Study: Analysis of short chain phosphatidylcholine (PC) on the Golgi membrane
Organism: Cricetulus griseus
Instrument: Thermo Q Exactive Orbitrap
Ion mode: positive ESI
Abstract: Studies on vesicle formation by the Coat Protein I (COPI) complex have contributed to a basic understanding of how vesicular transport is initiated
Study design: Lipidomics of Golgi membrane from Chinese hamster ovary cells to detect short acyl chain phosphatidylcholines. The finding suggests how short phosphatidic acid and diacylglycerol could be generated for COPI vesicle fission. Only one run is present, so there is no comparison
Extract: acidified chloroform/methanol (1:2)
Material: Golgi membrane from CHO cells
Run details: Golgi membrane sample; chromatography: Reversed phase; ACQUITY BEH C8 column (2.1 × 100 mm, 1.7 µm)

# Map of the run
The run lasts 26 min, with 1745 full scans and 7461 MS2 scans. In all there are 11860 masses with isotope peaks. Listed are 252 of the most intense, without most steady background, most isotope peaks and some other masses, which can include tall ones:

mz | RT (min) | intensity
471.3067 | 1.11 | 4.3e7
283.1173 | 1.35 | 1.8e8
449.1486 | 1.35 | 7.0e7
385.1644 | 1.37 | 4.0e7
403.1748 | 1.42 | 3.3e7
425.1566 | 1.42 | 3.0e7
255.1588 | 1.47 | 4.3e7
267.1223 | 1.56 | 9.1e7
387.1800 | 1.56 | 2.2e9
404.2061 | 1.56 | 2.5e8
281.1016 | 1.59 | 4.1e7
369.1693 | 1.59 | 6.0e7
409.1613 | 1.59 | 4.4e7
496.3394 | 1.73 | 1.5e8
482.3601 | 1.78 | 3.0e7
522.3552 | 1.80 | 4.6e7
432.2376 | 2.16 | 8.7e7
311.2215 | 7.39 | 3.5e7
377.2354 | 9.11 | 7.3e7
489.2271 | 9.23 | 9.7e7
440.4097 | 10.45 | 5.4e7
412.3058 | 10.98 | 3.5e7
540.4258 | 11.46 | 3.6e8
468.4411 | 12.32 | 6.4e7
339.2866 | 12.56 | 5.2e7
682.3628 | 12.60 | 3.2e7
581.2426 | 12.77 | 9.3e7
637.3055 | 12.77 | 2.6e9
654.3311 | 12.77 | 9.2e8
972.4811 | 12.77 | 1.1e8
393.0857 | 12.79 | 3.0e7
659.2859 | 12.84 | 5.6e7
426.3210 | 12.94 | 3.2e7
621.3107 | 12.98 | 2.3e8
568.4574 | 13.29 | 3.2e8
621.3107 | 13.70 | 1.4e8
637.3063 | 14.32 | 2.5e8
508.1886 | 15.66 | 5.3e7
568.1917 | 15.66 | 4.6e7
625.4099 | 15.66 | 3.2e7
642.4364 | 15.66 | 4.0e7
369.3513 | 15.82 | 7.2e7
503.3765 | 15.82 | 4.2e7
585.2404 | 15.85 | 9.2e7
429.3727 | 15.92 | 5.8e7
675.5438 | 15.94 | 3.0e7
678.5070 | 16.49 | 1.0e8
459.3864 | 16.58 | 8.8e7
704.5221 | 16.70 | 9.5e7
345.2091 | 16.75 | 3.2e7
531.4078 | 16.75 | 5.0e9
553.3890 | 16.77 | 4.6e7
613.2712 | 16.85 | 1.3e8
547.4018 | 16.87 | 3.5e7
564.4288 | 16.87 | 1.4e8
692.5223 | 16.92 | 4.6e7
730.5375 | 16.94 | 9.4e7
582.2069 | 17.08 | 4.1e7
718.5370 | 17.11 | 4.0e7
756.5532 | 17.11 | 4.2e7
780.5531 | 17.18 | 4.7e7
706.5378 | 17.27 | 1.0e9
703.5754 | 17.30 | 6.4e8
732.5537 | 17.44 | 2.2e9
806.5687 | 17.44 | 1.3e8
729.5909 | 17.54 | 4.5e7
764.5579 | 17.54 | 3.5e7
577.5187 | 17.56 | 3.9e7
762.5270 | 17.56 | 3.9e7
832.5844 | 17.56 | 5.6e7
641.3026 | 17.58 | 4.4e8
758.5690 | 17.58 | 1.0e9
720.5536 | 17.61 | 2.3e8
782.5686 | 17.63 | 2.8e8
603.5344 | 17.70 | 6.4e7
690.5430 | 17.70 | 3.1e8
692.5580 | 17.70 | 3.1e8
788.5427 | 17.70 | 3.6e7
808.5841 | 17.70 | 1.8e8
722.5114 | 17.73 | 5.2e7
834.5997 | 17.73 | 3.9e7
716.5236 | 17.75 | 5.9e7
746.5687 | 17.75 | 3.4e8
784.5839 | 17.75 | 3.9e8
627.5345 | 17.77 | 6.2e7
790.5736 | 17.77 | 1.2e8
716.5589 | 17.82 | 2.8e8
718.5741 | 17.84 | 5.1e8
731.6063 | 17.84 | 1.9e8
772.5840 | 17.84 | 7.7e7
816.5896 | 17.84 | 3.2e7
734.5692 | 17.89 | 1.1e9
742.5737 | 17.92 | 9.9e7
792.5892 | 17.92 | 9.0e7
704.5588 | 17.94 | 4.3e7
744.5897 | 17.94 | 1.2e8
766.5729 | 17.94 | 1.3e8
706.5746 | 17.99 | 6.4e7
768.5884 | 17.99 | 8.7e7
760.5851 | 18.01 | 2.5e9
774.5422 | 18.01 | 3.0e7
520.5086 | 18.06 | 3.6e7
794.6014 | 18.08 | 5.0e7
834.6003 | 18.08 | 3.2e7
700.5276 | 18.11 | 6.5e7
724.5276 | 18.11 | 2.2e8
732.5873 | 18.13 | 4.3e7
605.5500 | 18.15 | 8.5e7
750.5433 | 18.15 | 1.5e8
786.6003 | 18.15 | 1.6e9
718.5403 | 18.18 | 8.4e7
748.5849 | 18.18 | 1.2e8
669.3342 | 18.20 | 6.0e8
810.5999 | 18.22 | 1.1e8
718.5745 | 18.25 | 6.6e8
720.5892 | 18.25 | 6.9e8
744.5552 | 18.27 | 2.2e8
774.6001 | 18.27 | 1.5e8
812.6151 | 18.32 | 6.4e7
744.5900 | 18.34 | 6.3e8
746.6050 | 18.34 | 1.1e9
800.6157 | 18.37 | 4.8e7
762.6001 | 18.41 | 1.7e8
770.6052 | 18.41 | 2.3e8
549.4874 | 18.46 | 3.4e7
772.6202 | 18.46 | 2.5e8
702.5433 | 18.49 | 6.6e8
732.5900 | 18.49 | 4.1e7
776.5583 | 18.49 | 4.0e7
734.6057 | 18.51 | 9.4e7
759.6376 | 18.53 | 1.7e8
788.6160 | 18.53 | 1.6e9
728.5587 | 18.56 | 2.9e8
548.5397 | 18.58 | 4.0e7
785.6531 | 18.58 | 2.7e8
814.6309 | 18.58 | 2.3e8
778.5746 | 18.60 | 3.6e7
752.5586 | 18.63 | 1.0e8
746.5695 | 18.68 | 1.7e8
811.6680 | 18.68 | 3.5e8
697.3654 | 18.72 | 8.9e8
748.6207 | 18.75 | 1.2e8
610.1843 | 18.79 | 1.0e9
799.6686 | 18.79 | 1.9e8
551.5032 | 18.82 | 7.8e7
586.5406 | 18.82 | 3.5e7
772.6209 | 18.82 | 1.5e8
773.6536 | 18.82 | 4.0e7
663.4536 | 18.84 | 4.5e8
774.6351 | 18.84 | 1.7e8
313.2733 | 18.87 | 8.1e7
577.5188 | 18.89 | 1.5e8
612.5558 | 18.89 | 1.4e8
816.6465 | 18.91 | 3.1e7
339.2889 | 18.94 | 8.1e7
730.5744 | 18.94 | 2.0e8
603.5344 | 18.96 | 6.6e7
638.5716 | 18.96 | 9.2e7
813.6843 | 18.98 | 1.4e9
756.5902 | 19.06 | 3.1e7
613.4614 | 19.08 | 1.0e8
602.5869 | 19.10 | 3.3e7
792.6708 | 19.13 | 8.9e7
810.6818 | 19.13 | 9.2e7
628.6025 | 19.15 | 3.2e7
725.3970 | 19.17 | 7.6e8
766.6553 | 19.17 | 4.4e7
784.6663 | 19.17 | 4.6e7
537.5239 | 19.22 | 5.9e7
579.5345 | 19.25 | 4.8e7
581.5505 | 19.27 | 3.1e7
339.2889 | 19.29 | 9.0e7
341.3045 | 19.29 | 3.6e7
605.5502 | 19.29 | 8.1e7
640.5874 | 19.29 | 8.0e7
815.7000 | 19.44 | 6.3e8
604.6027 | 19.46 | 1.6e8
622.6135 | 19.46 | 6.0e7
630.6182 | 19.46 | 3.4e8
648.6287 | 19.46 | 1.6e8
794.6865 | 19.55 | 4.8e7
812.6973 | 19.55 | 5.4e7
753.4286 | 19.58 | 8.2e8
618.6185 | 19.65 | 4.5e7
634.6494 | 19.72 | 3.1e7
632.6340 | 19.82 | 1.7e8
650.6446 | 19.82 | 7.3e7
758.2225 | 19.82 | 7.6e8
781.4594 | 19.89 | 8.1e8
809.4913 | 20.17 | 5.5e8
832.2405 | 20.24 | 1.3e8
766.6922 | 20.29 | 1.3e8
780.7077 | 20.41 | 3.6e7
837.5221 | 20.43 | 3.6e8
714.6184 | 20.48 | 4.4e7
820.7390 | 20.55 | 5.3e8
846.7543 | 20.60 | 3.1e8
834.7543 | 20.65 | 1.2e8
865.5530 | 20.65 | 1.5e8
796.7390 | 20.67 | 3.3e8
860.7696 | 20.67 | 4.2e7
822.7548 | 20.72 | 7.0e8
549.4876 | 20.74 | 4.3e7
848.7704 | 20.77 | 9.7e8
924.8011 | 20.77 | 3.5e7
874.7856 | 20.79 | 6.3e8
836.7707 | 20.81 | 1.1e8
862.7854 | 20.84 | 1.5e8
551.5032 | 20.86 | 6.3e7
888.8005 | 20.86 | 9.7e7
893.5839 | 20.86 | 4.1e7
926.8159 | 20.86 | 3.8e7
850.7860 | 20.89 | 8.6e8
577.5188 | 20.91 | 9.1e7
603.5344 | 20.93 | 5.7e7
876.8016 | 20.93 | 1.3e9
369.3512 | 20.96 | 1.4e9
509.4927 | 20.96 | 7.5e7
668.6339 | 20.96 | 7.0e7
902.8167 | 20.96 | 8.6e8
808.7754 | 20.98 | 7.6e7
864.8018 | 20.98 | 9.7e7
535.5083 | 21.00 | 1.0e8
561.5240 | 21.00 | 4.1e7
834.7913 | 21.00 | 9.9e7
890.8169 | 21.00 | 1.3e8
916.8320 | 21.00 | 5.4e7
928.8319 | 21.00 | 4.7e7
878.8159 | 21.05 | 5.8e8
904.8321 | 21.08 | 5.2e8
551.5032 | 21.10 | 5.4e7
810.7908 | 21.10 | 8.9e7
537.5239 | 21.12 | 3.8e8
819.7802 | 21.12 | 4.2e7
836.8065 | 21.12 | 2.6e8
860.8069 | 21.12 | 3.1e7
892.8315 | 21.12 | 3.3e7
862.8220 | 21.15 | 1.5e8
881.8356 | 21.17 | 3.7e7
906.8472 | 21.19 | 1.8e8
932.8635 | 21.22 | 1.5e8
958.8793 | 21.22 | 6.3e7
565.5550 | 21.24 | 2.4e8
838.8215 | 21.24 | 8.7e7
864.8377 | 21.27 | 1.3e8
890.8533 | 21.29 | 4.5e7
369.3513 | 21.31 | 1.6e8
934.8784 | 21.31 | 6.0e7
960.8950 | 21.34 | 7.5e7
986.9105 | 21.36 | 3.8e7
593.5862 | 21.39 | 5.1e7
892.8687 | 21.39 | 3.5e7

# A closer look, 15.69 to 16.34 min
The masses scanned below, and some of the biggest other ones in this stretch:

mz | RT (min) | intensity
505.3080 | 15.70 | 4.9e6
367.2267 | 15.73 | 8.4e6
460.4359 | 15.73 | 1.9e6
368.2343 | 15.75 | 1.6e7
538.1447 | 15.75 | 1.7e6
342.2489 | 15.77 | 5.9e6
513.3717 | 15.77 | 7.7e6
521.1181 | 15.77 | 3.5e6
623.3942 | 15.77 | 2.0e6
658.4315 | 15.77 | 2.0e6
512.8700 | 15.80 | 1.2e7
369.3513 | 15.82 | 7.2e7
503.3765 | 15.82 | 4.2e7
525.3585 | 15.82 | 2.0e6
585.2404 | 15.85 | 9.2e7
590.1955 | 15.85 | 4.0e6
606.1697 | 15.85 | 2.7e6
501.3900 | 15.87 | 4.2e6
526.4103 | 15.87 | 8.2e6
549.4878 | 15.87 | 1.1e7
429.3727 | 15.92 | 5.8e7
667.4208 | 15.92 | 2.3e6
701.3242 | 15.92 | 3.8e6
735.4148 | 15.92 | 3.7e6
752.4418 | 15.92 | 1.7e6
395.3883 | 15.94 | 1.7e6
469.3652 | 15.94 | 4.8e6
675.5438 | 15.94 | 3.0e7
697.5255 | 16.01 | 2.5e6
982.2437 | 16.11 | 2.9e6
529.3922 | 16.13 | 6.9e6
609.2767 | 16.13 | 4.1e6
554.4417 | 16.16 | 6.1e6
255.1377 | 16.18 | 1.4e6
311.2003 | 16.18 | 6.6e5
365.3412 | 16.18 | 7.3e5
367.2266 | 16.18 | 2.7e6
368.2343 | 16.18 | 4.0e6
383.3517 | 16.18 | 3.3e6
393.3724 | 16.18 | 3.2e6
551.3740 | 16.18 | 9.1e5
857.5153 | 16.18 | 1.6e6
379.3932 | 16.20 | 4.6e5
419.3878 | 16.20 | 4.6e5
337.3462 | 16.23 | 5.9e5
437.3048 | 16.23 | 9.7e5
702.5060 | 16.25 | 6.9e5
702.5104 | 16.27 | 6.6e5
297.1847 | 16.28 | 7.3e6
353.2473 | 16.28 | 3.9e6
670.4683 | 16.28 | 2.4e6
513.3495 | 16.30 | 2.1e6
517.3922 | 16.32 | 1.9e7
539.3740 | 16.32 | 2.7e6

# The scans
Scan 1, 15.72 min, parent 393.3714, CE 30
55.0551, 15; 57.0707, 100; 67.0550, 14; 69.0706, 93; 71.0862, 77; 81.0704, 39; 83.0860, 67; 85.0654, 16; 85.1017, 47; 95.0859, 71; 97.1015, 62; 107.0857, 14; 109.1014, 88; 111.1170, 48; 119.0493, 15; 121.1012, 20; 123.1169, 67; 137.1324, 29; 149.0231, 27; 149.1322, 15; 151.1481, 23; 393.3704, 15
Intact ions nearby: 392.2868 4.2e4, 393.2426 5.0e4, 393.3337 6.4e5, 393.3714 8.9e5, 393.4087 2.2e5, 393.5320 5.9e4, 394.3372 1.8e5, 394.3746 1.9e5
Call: Fragments with one fitting formula: 151.1481 C11H19+, 149.1322 C11H17+, 137.1324 C10H17+, 121.1012 C9H13+, 111.1170 C8H15+, 109.1014 C8H13+, 107.0857 C8H11+, 97.1015 C7H13+, 95.0859 C7H11+, 85.1017 C6H13+, 85.0654 C5H9O+, 83.0860 C6H11+, 81.0704 C6H9+, 71.0862 C5H11+, 69.0706 C5H9+, 67.0550 C5H7+. Formula: undetermined. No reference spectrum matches. The spectrum may be mixed.

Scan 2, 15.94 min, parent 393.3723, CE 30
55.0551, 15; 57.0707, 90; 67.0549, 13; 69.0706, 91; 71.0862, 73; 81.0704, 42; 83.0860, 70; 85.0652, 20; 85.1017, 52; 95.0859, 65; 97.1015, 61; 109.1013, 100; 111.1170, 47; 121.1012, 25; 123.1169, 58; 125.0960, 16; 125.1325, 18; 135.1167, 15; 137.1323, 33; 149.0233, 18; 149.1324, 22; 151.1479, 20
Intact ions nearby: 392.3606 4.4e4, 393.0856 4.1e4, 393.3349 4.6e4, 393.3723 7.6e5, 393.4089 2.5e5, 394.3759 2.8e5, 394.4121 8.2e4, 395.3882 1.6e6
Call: Fragments with one fitting formula: 151.1479 C11H19+, 149.1324 C11H17+, 137.1323 C10H17+, 135.1167 C10H15+, 125.1325 C9H17+, 125.0960 C8H13O+, 121.1012 C9H13+, 111.1170 C8H15+, 109.1013 C8H13+, 97.1015 C7H13+, 95.0859 C7H11+, 85.1017 C6H13+, 85.0652 C5H9O+, 83.0860 C6H11+, 81.0704 C6H9+, 71.0862 C5H11+, 69.0706 C5H9+, 67.0549 C5H7+. Formula: undetermined. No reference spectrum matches.

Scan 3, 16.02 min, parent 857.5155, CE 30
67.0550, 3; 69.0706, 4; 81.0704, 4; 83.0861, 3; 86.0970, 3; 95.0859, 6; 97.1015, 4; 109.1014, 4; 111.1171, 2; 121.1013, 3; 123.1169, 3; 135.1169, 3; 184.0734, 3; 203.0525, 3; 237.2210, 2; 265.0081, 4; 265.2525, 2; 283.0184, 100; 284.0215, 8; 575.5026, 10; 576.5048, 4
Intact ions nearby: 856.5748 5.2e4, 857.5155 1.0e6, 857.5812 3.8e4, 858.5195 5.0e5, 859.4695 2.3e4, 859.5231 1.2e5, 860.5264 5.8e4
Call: Likely formula C43H79O13P ([M+Na]+, ion C43H79NaO13P+).
Peak assignments: 81.0704 C6H9+; 95.0859 C7H11+; 109.1014 C8H13+; 283.0184 C6H13NaO9P+

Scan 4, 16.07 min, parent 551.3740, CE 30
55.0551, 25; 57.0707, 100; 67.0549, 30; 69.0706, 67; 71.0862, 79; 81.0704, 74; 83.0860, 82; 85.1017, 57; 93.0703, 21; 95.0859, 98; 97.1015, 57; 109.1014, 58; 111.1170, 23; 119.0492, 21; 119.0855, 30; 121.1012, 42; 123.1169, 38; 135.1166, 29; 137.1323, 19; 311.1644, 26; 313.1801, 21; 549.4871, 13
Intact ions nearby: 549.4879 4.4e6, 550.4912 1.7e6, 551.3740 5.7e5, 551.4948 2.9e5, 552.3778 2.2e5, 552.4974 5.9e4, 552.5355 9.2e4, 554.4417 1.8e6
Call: Fragments with one fitting formula: 137.1323 C10H17+, 135.1166 C10H15+, 121.1012 C9H13+, 119.0855 C9H11+, 111.1170 C8H15+, 109.1014 C8H13+, 97.1015 C7H13+, 95.0859 C7H11+, 93.0703 C7H9+, 85.1017 C6H13+, 83.0860 C6H11+, 81.0704 C6H9+, 71.0862 C5H11+, 69.0706 C5H9+, 67.0549 C5H7+. Formula: undetermined. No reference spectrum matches.

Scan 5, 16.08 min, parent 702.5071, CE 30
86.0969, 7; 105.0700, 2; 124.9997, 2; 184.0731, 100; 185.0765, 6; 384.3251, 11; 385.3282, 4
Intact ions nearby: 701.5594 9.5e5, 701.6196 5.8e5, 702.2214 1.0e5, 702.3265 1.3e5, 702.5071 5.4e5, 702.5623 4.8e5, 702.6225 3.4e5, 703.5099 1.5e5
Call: Likely formula C38H72NO8P ([M+H]+, ion C38H73NO8P+).
Peak assignments: 86.0969 C5H12N+; 184.0731 C5H15NO4P+

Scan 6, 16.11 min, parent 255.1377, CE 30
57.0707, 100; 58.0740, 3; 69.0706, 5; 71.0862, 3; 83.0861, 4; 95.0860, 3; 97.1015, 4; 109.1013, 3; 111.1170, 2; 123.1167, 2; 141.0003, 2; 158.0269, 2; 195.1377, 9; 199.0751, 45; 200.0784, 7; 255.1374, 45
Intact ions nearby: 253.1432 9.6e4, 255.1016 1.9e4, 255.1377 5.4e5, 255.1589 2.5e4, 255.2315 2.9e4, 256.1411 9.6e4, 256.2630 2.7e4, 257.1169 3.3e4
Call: Likely formula C17H18O2 ([M+H]+, ion C17H19O2+).
Peak assignments: 57.0707 C4H9+; 69.0706 C5H9+; 83.0861 C6H11+; 97.1015 C7H13+; 199.0751 C13H11O2+; 255.1374 precursor
Ranked candidates for C17H18O2 [M+H]+: 4-(4-tert-butylphenyl)benzoic acid, CC(C)(C)c1ccc(-c2ccc(C(=O)O)cc2)cc1, p=0.16; 2-tert-butyl-8-methyldibenzo-p-dioxin, Cc1ccc2c(c1)Oc1cc(C(C)(C)C)ccc1O2, p=0.03; something else, p=0.81

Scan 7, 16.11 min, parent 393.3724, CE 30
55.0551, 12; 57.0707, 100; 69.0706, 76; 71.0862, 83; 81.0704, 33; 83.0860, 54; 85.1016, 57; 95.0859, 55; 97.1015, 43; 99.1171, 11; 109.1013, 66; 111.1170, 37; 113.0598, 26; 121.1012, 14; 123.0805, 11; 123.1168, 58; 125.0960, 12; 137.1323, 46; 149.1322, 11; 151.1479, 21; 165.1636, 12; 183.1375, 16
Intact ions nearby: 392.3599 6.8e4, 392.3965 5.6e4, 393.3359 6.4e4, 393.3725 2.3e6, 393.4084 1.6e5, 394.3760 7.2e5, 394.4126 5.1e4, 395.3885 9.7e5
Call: Fragments with one fitting formula: 165.1636 C12H21+, 151.1479 C11H19+, 149.1322 C11H17+, 137.1323 C10H17+, 125.0960 C8H13O+, 123.0805 C8H11O+, 121.1012 C9H13+, 113.0598 C6H9O2+, 111.1170 C8H15+, 109.1013 C8H13+, 99.1171 C7H15+, 97.1015 C7H13+, 95.0859 C7H11+, 85.1016 C6H13+, 83.0860 C6H11+, 81.0704 C6H9+, 71.0862 C5H11+, 69.0706 C5H9+. Formula: undetermined. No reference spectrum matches.

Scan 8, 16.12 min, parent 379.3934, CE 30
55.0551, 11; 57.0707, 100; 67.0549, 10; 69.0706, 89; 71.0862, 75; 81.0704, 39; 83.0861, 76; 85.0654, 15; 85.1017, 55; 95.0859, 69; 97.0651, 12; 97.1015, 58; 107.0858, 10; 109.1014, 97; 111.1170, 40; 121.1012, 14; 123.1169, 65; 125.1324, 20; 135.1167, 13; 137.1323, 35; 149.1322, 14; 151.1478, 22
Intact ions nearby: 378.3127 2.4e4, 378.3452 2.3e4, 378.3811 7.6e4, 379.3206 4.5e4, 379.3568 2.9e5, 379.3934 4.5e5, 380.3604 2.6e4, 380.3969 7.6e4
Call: Ion formula C26H51O+; adduct and structure open.
Peak assignments: 55.0551 C4H7+; 57.0707 C4H9+; 67.0549 C5H7+; 69.0706 C5H9+; 71.0862 C5H11+; 81.0704 C6H9+; 83.0861 C6H11+; 85.0654 C5H9O+; 85.1017 C6H13+; 95.0859 C7H11+; 97.0651 C6H9O+; 97.1015 C7H13+; 107.0858 C8H11+; 109.1014 C8H13+; 111.1170 C8H15+; 121.1012 C9H13+; 125.1324 C9H17+; 135.1167 C10H15+; 137.1323 C10H17+; 149.1322 C11H17+; 151.1478 C11H19+
Ranked candidates for C26H50O [M+H]+: hexacos-3-en-2-one, CCCCCCCCCCCCCCCCCCCCCCC=CC(C)=O, p=0.24; something else, p=0.76

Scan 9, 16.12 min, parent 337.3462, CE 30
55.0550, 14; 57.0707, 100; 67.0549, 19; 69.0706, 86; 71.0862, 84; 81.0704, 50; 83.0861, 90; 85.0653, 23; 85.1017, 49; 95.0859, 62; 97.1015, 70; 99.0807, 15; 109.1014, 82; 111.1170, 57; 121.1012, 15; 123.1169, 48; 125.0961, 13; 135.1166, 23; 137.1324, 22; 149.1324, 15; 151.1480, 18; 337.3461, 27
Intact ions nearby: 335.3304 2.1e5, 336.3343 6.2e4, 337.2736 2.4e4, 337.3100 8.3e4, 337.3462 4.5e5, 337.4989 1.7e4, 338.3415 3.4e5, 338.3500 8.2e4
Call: Ion formula C23H45O+; adduct and structure open.
Peak assignments: 55.0550 C4H7+; 57.0707 C4H9+; 67.0549 C5H7+; 69.0706 C5H9+; 71.0862 C5H11+; 81.0704 C6H9+; 83.0861 C6H11+; 85.0653 C5H9O+; 85.1017 C6H13+; 95.0859 C7H11+; 97.1015 C7H13+; 99.0807 C6H11O+; 109.1014 C8H13+; 111.1170 C8H15+; 121.1012 C9H13+; 125.0961 C8H13O+; 135.1166 C10H15+; 137.1324 C10H17+; 149.1324 C11H17+; 151.1480 C11H19+; 337.3461 precursor
Ranked candidates for C23H46O2 [M+H-H2O]+: 6-Hydroxy-4-tricosanone, CCCCCCCCCCCCCCCCCC(O)CC(=O)CCC, p=0.11; CCCCCCCCCCCCCCCCCCCC(=O)CCCO (in silico), p=0.04; something else, p=0.85

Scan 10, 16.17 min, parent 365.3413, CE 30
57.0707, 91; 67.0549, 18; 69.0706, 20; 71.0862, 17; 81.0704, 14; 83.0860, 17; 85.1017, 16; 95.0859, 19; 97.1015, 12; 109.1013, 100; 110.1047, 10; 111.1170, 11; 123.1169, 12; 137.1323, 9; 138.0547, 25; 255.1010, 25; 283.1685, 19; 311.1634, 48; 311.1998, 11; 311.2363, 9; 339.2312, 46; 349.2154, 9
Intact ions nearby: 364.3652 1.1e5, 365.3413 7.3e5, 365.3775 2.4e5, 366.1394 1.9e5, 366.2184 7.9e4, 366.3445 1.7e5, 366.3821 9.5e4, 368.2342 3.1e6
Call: Likely formula C24H44O2 ([M+H]+, ion C24H45O2+).
Peak assignments: 57.0707 C4H9+; 67.0549 C5H7+; 69.0706 C5H9+; 71.0862 C5H11+; 81.0704 C6H9+; 83.0860 C6H11+; 85.1017 C6H13+; 95.0859 C7H11+; 97.1015 C7H13+; 109.1013 C8H13+; 111.1170 C8H15+; 137.1323 C10H17+

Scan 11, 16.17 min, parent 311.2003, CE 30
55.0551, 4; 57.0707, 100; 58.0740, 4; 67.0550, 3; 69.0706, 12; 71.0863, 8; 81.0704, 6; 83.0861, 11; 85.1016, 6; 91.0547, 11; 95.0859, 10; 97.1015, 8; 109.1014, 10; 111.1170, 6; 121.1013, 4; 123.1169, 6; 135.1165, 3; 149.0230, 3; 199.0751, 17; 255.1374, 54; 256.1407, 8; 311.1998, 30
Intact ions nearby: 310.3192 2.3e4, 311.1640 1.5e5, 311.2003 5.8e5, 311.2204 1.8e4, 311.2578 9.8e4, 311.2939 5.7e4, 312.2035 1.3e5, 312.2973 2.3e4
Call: Likely formula C21H26O2 ([M+H]+, ion C21H27O2+).
Peak assignments: 55.0551 C4H7+; 57.0707 C4H9+; 69.0706 C5H9+; 71.0863 C5H11+; 81.0704 C6H9+; 83.0861 C6H11+; 85.1016 C6H13+; 91.0547 C7H7+; 95.0859 C7H11+; 97.1015 C7H13+; 109.1014 C8H13+; 111.1170 C8H15+; 199.0751 C13H11O2+; 311.1998 precursor

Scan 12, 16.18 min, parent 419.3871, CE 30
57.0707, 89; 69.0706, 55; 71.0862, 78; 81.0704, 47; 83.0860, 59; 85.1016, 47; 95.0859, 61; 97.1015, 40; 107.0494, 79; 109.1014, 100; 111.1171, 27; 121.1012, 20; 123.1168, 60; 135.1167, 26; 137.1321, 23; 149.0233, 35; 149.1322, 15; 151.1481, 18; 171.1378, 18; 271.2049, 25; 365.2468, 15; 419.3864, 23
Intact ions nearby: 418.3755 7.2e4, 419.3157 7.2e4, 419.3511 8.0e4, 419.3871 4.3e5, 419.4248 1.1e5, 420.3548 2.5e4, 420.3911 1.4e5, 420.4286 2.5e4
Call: Fragments with one fitting formula: 151.1481 C11H19+, 149.1322 C11H17+, 137.1321 C10H17+, 135.1167 C10H15+, 121.1012 C9H13+, 111.1171 C8H15+, 109.1014 C8H13+, 107.0494 C7H7O+, 97.1015 C7H13+, 95.0859 C7H11+, 85.1016 C6H13+, 83.0860 C6H11+, 81.0704 C6H9+, 71.0862 C5H11+, 69.0706 C5H9+. Formula: undetermined. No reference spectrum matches.

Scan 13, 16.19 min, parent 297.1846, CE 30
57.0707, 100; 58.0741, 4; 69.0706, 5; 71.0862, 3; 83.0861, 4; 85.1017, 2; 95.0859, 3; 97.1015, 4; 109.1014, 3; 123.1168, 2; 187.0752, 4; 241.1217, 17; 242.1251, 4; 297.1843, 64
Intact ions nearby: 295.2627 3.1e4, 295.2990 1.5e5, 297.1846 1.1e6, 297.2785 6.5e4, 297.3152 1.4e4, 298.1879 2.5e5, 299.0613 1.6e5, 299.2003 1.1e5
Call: Likely formula C20H24O2 ([M+H]+, ion C20H25O2+).
Peak assignments: 57.0707 C4H9+; 69.0706 C5H9+; 297.1843 precursor

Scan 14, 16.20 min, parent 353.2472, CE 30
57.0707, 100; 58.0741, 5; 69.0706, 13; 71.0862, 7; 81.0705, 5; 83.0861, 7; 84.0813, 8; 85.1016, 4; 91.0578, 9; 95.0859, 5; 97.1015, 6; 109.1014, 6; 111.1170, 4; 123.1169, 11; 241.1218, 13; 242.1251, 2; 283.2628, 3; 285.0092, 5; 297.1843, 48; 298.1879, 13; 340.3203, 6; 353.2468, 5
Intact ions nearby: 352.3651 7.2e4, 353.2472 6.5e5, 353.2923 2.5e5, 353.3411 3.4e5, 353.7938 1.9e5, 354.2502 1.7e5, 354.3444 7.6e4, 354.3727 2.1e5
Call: Tentative composition C24H33O2+. The spectrum may be mixed.
Peak assignments: 57.0707 C4H9+; 69.0706 C5H9+; 71.0862 C5H11+; 81.0705 C6H9+; 83.0861 C6H11+; 95.0859 C7H11+; 97.1015 C7H13+; 109.1014 C8H13+; 241.1218 C16H17O2+; 297.1843 C20H25O2+; 353.2468 precursor

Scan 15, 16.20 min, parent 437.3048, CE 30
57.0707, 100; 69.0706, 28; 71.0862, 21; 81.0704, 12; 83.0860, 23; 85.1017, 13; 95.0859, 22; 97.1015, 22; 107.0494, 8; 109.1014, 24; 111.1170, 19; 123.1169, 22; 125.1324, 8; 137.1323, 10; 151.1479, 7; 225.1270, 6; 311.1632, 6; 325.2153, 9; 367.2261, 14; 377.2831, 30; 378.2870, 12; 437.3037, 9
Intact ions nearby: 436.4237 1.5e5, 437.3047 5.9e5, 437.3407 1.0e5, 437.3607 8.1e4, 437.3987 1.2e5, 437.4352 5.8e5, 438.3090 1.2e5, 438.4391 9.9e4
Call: Tentative composition C29H41O3+. The spectrum may be mixed.
Peak assignments: 57.0707 C4H9+; 69.0706 C5H9+; 71.0862 C5H11+; 81.0704 C6H9+; 83.0860 C6H11+; 85.1017 C6H13+; 95.0859 C7H11+; 97.1015 C7H13+; 107.0494 C7H7O+; 109.1014 C8H13+; 111.1170 C8H15+; 125.1324 C9H17+; 137.1323 C10H17+; 151.1479 C11H19+; 225.1270 C16H17O+; 367.2261 C24H31O3+; 437.3037 precursor

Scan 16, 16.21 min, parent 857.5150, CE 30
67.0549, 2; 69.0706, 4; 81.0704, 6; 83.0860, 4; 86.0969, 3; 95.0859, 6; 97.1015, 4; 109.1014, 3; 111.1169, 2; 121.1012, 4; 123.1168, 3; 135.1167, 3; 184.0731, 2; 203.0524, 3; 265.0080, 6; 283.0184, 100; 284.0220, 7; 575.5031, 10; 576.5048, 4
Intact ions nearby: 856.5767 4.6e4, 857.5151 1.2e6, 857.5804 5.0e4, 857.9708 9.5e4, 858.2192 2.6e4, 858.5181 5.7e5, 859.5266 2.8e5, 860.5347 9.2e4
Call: Ion formula C43H79NaO13P+; adduct and structure open.

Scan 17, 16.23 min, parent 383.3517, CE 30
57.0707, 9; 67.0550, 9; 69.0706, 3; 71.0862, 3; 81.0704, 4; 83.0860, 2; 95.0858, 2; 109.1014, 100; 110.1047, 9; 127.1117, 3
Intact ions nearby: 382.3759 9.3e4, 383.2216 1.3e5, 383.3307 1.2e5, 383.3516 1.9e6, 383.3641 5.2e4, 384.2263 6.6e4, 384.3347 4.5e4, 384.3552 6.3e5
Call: Ion formula C24H47O3+; adduct and structure open. Class: Fatty Acyls.
Peak assignments: 57.0707 C4H9+; 67.0550 C5H7+; 109.1014 C8H13+

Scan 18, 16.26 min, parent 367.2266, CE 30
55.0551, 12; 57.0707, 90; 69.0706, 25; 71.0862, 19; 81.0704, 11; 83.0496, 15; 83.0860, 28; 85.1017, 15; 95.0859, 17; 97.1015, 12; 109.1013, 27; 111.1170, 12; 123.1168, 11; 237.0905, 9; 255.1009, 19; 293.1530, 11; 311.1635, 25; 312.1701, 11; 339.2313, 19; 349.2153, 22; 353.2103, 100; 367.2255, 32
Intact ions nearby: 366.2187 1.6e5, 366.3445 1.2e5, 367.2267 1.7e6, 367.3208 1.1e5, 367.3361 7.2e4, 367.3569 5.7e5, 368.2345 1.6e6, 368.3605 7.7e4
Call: Likely formula C24H30O3 ([M+H]+, ion C24H31O3+).
Peak assignments: 55.0551 C4H7+; 57.0707 C4H9+; 69.0706 C5H9+; 71.0862 C5H11+; 81.0704 C6H9+; 83.0496 C5H7O+; 83.0860 C6H11+; 85.1017 C6H13+; 95.0859 C7H11+; 97.1015 C7H13+; 109.1013 C8H13+; 111.1170 C8H15+; 237.0905 C16H13O2+; 293.1530 C20H21O2+; 339.2313 C23H31O2+; 367.2255 precursor

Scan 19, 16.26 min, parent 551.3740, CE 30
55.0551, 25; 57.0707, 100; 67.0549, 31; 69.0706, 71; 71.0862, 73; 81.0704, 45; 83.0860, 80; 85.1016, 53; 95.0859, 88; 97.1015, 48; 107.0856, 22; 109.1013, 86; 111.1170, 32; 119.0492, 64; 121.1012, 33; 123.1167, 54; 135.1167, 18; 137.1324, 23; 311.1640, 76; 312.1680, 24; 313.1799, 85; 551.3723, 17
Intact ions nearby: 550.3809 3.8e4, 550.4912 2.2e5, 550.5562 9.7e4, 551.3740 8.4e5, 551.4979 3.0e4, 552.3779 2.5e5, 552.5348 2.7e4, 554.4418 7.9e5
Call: Fragments with one fitting formula: 137.1324 C10H17+, 135.1167 C10H15+, 121.1012 C9H13+, 111.1170 C8H15+, 109.1013 C8H13+, 107.0856 C8H11+, 97.1015 C7H13+, 95.0859 C7H11+, 85.1016 C6H13+, 83.0860 C6H11+, 81.0704 C6H9+, 71.0862 C5H11+, 69.0706 C5H9+, 67.0549 C5H7+. Formula: undetermined. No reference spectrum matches.

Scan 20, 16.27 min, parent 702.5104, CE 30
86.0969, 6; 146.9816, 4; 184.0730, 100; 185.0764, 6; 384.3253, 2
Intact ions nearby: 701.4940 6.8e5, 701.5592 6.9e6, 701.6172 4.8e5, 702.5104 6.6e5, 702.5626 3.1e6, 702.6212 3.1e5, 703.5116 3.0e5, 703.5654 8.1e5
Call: Likely formula C38H72NO8P ([M+H]+, ion C38H73NO8P+).
Peak assignments: 86.0969 C5H12N+; 184.0730 C5H15NO4P+

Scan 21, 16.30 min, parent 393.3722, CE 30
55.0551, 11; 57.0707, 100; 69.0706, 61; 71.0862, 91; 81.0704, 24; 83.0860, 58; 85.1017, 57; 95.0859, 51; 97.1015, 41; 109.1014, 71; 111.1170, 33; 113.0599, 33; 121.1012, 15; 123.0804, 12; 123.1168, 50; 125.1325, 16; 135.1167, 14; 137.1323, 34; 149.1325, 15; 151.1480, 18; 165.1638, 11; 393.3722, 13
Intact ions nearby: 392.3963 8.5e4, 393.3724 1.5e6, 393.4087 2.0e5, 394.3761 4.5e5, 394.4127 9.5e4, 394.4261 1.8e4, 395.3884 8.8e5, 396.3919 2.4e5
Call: Fragments with one fitting formula: 165.1638 C12H21+, 151.1480 C11H19+, 149.1325 C11H17+, 137.1323 C10H17+, 135.1167 C10H15+, 125.1325 C9H17+, 123.0804 C8H11O+, 121.1012 C9H13+, 113.0599 C6H9O2+, 111.1170 C8H15+, 109.1014 C8H13+, 97.1015 C7H13+, 95.0859 C7H11+, 85.1017 C6H13+, 83.0860 C6H11+, 81.0704 C6H9+, 71.0862 C5H11+, 69.0706 C5H9+. Formula: undetermined. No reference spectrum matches.

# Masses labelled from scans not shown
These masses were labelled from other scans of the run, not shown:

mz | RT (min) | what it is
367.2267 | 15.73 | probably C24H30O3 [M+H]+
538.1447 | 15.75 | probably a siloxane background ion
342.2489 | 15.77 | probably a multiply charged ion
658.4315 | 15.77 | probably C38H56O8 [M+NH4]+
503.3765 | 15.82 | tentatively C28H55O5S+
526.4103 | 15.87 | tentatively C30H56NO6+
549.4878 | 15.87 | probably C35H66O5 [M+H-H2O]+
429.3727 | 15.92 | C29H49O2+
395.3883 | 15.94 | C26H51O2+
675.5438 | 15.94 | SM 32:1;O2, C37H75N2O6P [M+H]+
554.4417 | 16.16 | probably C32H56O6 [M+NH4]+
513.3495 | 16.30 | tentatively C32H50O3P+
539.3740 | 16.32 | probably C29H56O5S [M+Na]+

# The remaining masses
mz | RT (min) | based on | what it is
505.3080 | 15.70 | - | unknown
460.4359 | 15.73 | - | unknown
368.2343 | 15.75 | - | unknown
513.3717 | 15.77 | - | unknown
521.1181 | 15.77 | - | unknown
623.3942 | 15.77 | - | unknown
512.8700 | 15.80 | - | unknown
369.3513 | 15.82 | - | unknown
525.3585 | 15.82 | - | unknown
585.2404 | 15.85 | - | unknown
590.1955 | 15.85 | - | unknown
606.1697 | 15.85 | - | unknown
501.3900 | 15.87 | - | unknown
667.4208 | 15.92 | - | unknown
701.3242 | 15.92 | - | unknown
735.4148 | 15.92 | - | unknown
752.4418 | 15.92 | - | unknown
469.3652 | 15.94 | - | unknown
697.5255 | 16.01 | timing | probably [M+Na]+ of the molecule that gives 675.5438 (SM 32:1;O2)
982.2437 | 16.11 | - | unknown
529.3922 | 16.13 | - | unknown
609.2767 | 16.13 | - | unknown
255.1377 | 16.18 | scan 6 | probably C17H18O2 [M+H]+
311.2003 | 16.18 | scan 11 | probably C21H26O2 [M+H]+
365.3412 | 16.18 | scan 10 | probably C24H44O2 [M+H]+
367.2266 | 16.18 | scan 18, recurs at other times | probably C24H30O3 [M+H]+ (perhaps background, or a peak's tail)
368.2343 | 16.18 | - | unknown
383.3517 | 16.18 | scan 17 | C24H47O3+
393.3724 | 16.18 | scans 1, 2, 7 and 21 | unknown
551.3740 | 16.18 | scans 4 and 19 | unknown
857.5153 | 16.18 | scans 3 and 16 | probably C43H79O13P [M+Na]+
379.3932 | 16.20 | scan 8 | C26H51O+
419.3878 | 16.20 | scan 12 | unknown
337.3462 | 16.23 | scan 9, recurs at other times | C23H45O+ (perhaps background, or a peak's tail)
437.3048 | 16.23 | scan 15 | tentatively C29H41O3+ (the spectrum may be mixed)
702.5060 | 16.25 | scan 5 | probably C38H72NO8P [M+H]+
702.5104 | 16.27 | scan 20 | probably C38H72NO8P [M+H]+
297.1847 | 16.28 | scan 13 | probably C20H24O2 [M+H]+
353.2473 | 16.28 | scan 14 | tentatively C24H33O2+ (the spectrum may be mixed)
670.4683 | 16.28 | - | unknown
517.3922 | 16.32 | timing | probably [M+H]+ of the molecule that gives 539.3740 (C29H56O5S)

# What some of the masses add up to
- At 15.94 min, 2 masses probably come from one molecule, SM 32:1;O2 (C37H75N2O6P): 675.5438 [M+H]+ and 697.5255 [M+Na]+.
- At 16.32 min, 2 masses probably come from one molecule, C29H56O5S: 539.3740 [M+Na]+ and 517.3922 [M+H]+.